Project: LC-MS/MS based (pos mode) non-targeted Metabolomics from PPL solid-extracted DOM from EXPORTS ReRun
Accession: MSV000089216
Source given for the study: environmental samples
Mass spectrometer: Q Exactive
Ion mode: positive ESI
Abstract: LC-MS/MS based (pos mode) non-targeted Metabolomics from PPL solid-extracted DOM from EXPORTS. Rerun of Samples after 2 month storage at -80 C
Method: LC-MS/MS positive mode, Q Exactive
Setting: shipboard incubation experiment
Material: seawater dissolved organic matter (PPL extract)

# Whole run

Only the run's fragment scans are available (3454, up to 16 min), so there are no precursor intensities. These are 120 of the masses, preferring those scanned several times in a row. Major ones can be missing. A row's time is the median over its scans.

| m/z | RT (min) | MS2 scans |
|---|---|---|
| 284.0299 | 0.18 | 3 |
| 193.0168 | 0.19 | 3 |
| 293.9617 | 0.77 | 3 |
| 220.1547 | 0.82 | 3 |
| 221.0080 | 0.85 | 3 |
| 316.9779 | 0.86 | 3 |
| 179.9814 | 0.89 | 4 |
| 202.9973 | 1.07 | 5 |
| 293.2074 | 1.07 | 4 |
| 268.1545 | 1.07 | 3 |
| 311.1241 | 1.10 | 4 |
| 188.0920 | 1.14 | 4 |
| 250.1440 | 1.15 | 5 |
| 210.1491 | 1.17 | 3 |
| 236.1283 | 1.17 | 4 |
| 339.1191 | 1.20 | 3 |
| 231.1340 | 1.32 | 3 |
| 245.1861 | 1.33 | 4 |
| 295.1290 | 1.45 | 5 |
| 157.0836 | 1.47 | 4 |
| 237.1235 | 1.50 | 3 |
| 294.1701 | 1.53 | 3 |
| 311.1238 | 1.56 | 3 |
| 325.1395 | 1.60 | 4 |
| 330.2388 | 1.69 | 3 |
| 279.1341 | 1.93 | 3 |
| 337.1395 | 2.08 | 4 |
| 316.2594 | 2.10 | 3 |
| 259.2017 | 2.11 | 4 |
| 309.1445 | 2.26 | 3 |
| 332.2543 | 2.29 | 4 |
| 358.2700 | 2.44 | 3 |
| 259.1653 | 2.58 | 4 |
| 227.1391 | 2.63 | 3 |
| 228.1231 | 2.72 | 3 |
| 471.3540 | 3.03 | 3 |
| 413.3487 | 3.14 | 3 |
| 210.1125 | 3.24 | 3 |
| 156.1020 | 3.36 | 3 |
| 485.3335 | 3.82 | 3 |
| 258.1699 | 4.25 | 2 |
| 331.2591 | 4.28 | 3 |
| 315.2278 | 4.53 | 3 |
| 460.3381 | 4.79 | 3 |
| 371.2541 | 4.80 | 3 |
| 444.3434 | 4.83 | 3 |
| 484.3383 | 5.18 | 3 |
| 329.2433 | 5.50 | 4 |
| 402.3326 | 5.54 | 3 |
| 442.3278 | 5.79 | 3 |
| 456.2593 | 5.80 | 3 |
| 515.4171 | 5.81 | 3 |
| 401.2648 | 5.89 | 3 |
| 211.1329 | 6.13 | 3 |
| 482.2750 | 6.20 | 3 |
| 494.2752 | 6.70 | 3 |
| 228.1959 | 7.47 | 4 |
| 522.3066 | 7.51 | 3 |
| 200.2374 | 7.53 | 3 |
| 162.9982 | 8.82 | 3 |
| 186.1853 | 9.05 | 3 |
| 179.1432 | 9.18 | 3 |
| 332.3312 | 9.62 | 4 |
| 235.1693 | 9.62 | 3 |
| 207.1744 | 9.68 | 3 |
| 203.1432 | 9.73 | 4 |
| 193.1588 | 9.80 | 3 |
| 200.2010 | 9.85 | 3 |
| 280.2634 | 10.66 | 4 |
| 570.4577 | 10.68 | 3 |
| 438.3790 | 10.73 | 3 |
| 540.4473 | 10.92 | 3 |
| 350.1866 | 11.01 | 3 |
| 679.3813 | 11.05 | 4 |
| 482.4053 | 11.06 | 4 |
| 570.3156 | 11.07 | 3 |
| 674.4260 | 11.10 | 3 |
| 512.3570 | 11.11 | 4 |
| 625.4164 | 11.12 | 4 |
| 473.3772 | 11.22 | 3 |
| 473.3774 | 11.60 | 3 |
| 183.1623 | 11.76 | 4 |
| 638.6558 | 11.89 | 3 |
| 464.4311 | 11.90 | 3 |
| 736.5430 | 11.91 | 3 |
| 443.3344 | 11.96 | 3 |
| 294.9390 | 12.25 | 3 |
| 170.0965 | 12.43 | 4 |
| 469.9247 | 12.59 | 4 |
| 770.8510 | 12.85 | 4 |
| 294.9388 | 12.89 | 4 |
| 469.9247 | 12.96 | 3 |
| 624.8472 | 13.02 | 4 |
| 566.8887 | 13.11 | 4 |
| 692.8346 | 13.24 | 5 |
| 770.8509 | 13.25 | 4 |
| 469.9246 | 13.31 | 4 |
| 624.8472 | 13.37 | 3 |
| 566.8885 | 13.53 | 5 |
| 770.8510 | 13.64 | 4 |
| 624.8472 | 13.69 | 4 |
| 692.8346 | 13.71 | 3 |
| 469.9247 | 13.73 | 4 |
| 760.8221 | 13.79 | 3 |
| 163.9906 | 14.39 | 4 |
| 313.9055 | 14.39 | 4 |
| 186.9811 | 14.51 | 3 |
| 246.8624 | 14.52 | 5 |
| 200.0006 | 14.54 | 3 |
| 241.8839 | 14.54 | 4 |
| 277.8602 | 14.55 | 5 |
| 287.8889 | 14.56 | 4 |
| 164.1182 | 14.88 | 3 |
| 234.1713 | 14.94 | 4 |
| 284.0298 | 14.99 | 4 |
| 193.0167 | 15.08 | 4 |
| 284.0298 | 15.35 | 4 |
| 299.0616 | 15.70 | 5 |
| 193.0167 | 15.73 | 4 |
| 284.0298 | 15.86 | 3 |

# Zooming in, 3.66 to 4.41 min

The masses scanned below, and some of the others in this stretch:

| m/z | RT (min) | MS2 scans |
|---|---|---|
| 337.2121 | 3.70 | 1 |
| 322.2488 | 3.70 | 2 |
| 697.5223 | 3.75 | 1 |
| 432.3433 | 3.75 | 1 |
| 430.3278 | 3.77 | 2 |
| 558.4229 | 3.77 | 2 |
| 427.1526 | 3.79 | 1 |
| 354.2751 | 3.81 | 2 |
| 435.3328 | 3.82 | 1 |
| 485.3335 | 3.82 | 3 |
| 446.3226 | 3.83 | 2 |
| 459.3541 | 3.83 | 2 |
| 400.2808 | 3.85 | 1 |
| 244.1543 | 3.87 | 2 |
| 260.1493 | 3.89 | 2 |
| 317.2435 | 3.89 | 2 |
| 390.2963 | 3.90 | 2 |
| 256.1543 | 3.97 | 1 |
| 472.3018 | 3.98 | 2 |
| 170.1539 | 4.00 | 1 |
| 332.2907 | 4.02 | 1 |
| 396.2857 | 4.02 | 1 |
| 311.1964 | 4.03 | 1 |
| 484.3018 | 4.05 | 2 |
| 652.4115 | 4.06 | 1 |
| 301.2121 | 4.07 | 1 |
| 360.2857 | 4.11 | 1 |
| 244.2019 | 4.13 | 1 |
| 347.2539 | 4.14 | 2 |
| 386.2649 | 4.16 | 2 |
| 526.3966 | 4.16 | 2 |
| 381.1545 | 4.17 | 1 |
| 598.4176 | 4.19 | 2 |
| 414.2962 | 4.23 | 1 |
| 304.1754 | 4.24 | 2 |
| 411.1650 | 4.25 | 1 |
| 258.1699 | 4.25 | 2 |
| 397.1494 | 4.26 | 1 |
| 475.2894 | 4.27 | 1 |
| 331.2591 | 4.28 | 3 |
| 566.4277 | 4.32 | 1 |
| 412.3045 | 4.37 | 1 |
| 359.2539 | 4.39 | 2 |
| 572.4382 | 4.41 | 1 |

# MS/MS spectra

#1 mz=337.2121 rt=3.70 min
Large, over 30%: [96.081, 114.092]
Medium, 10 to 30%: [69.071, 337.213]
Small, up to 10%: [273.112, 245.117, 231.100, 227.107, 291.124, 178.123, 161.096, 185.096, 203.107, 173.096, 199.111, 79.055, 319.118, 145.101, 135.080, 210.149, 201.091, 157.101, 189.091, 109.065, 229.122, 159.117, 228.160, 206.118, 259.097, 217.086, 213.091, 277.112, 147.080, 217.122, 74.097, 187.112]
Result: Peaks explained: 245.117 C15H17O3+, 227.107 C15H15O2+, 178.123 C11H16NO+, 114.092 C6H12NO+, 96.081 C6H10N+, 69.071 C5H9+. C18H29N2O4+; most likely C18H28N2O4 as [M+H]+. No structure assigned. (p = 0.81)

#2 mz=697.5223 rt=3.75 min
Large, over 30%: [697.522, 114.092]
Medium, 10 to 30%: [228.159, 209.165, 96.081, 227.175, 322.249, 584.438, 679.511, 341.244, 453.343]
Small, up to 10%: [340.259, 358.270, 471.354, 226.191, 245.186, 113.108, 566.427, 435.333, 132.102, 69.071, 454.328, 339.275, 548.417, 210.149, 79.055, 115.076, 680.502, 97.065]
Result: [M+H]+ of C36H68N6O7, probably NCCCCCC(=O)NCCCCCC(=O)NCCCCCC(=O)NCCCCCC(=O)NCCCCCC(=O)NCCCCCC(=O)O. (p = 0.79).
Possible structures for C36H68N6O7 [M+H]+ (probability):
- NCCCCCC(=O)NCCCCCC(=O)NCCCCCC(=O)NCCCCCC(=O)NCCCCCC(=O)NCCCCCC(=O)O (0.79)
- none of these (0.21)

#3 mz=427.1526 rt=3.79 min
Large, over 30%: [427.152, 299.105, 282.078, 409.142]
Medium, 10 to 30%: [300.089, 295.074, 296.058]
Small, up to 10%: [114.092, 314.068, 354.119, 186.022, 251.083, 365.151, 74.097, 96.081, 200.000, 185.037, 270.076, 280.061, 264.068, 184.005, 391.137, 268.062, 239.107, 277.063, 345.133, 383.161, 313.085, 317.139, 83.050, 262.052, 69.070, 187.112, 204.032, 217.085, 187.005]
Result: Likely iron adduct ion: FeC18H31N2O6+. (p = 0.75)

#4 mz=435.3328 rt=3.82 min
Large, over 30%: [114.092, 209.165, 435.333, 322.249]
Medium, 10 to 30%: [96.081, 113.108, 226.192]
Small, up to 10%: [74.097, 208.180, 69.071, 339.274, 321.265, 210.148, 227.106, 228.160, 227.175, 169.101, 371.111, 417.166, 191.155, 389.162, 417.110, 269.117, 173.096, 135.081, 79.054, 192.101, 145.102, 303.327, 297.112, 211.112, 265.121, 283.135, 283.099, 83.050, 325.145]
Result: Best ion formula, uncertain: C24H43N4O3+. Another ion of the same compound would help confirm this. (p = 0.68)

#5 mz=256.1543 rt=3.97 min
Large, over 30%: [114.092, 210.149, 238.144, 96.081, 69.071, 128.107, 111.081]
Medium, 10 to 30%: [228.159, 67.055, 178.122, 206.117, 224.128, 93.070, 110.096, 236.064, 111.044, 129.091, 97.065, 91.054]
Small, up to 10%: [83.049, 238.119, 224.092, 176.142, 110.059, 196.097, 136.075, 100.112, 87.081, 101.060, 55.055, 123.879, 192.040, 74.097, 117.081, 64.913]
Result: The ion is C13H22NO4+. (p = 0.99)

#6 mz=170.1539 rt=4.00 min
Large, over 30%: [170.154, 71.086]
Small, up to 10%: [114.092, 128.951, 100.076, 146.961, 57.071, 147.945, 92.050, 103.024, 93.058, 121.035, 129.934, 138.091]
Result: Fragments: 114.092 C6H12NO+, 100.076 C5H10NO+, 71.086 C5H11+, 57.071 C4H9+. The ion is C10H20NO+. May be an in-source fragment. (p = 1.00)

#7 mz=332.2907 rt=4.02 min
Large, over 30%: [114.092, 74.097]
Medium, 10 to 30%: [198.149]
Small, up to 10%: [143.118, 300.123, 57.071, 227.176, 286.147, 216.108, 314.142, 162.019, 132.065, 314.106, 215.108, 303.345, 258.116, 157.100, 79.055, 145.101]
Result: Low-mass fragments fit 114.092 C6H12NO+, 74.097 C4H12N+. Formula candidates: C17H38N3O3+, score 0.08. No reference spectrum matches.

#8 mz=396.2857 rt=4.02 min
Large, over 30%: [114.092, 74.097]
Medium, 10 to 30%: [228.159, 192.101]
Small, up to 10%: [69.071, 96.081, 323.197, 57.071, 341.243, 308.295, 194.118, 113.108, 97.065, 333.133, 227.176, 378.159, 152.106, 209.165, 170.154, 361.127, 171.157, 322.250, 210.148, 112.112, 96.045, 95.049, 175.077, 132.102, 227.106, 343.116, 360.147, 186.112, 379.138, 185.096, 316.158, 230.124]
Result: Fragments: 228.159 C12H22NO3+, 114.092 C6H12NO+, 74.097 C4H12N+. Best ion formula, uncertain: C21H38N3O4+. (p = 0.88)

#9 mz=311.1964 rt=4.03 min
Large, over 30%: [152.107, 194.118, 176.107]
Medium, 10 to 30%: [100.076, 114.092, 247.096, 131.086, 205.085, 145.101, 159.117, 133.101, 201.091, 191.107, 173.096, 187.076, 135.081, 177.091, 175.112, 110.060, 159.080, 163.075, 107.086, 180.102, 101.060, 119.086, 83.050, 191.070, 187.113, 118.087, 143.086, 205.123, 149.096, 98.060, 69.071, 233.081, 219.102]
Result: Best ion formula, uncertain: C16H27N2O4+. (p = 0.52)

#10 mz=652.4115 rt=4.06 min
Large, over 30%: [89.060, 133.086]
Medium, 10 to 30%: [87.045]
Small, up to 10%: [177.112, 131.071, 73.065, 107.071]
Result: Level 3: C28H58O15 | [M+NH4]+ | HO-PEG14-OH or isomer | OCCOCCOCCOCCOCCOCCOCCOCCOCCOCCOCCOCCOCCOCCO

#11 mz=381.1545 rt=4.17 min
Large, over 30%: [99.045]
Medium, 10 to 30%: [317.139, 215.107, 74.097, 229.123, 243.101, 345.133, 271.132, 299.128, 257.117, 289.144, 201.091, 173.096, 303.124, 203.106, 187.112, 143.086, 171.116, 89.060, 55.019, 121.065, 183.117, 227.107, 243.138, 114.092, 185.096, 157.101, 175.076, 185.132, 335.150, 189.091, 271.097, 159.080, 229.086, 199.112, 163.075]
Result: C19H25O8+; most likely C19H24O8 as [M+H]+. No structure assigned. (p = 0.91).
Possible structures for C19H24O8 [M+H]+ (probability):
- Cedronolactone E, CC1C(O)C2=C3C(C)(CC4OC(=O)C(O)C1C34CO)C1OC(=O)CC1(C)O2 (0.09)
- CC1C2=CC(=O)C(C)(CC3OC(O)(C4(C)CO4)C4(C)C(=O)OC(C1O)C34)O2 (in silico) (0.04)
- none of these (0.87)

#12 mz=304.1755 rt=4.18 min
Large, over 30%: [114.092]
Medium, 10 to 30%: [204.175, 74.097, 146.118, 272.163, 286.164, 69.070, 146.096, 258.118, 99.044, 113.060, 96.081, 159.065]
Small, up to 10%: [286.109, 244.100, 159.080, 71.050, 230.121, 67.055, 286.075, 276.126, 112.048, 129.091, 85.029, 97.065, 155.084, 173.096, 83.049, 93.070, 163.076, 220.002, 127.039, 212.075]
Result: C14H26NO6+; most likely C14H25NO6 as [M+H]+. No structure assigned. (p = 0.94) Likely class: Fatty Acyls.

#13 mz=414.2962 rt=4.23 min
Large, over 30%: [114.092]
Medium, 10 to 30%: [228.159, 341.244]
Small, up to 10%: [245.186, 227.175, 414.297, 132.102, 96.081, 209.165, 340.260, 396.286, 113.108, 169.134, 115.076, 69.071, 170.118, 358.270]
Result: C21H40N3O5+; most likely C21H39N3O5 as [M+H]+. No structure assigned. (p = 0.96). Likely class: Fatty Acyls.
Possible structures for C21H39N3O5 [M+H]+ (probability):
- CCC(=O)NCCCCCC(=O)NCCCCCC(=O)NCCCCCC(=O)O (in silico) (0.19)
- none of these (0.81)

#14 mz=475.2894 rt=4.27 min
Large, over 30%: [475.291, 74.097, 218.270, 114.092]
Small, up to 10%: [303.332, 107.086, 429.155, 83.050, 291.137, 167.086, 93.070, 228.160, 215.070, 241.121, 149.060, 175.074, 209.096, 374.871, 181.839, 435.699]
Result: Low-mass fragments fit 114.092 C6H12NO+, 107.086 C8H11+, 93.070 C7H9+, 83.050 C5H7O+, 74.097 C4H12N+. Formula: undetermined. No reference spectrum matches.

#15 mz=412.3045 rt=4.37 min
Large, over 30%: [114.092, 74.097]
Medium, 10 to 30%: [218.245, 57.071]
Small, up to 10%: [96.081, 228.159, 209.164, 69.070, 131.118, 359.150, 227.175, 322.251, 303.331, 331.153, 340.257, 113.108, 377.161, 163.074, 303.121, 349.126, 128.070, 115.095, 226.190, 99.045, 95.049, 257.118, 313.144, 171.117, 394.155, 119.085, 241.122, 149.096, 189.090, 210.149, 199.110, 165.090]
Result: Low-mass fragments fit 114.092 C6H12NO+, 96.081 C6H10N+, 74.097 C4H12N+, 57.071 C4H9+. Formula: undetermined. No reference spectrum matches.

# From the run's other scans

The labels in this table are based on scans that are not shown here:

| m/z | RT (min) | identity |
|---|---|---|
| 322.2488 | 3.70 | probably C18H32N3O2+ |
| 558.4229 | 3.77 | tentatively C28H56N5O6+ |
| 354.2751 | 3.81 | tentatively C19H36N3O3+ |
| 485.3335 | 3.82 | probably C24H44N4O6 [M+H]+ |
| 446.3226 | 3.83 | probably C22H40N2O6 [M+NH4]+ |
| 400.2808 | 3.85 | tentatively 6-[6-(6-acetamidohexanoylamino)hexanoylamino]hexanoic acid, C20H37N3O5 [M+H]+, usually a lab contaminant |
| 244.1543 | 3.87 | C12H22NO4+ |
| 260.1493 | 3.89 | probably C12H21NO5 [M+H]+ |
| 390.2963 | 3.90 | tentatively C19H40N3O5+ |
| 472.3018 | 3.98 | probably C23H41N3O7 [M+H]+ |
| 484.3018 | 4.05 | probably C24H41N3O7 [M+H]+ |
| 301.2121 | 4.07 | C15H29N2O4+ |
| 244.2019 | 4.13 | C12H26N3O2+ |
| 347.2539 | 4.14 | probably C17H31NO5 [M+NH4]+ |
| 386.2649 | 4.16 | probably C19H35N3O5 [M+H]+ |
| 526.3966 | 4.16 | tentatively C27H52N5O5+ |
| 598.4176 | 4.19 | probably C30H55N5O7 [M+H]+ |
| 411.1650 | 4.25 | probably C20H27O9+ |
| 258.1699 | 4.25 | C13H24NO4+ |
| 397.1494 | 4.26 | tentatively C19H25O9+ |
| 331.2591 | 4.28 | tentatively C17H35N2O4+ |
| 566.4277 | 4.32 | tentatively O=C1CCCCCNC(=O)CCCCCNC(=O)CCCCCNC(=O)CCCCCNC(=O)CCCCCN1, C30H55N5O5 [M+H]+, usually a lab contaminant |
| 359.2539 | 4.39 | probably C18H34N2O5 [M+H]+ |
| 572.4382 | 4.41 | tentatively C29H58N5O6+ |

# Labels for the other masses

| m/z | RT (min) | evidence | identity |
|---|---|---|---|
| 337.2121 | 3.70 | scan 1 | probably C18H28N2O4 [M+H]+ |
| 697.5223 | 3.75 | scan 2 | likely NCCCCCC(=O)NCCCCCC(=O)NCCCCCC(=O)NCCCCCC(=O)NCCCCCC(=O)NCCCCCC(=O)O, C36H68N6O7 [M+H]+, usually a lab contaminant |
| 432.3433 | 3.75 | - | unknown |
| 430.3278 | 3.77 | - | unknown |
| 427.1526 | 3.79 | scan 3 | probably an iron adduct ion |
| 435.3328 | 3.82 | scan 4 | tentatively C24H43N4O3+ |
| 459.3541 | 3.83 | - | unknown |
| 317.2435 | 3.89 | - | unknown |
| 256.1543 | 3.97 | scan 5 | C13H22NO4+ |
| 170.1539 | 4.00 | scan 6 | C10H20NO+ |
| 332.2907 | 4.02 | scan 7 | unknown |
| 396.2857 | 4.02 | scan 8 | tentatively C21H38N3O4+ |
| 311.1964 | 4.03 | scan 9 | tentatively C16H27N2O4+ |
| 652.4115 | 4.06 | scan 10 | tentatively HO-PEG14-OH or an isomer, C28H58O15 [M+NH4]+, usually a lab contaminant |
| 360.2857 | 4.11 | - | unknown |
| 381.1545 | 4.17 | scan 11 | probably C19H24O8 [M+H]+ |
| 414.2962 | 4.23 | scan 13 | probably C21H39N3O5 [M+H]+ |
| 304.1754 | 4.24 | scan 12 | probably C14H25NO6 [M+H]+ |
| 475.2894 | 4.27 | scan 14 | unknown |
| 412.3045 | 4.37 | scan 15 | unknown |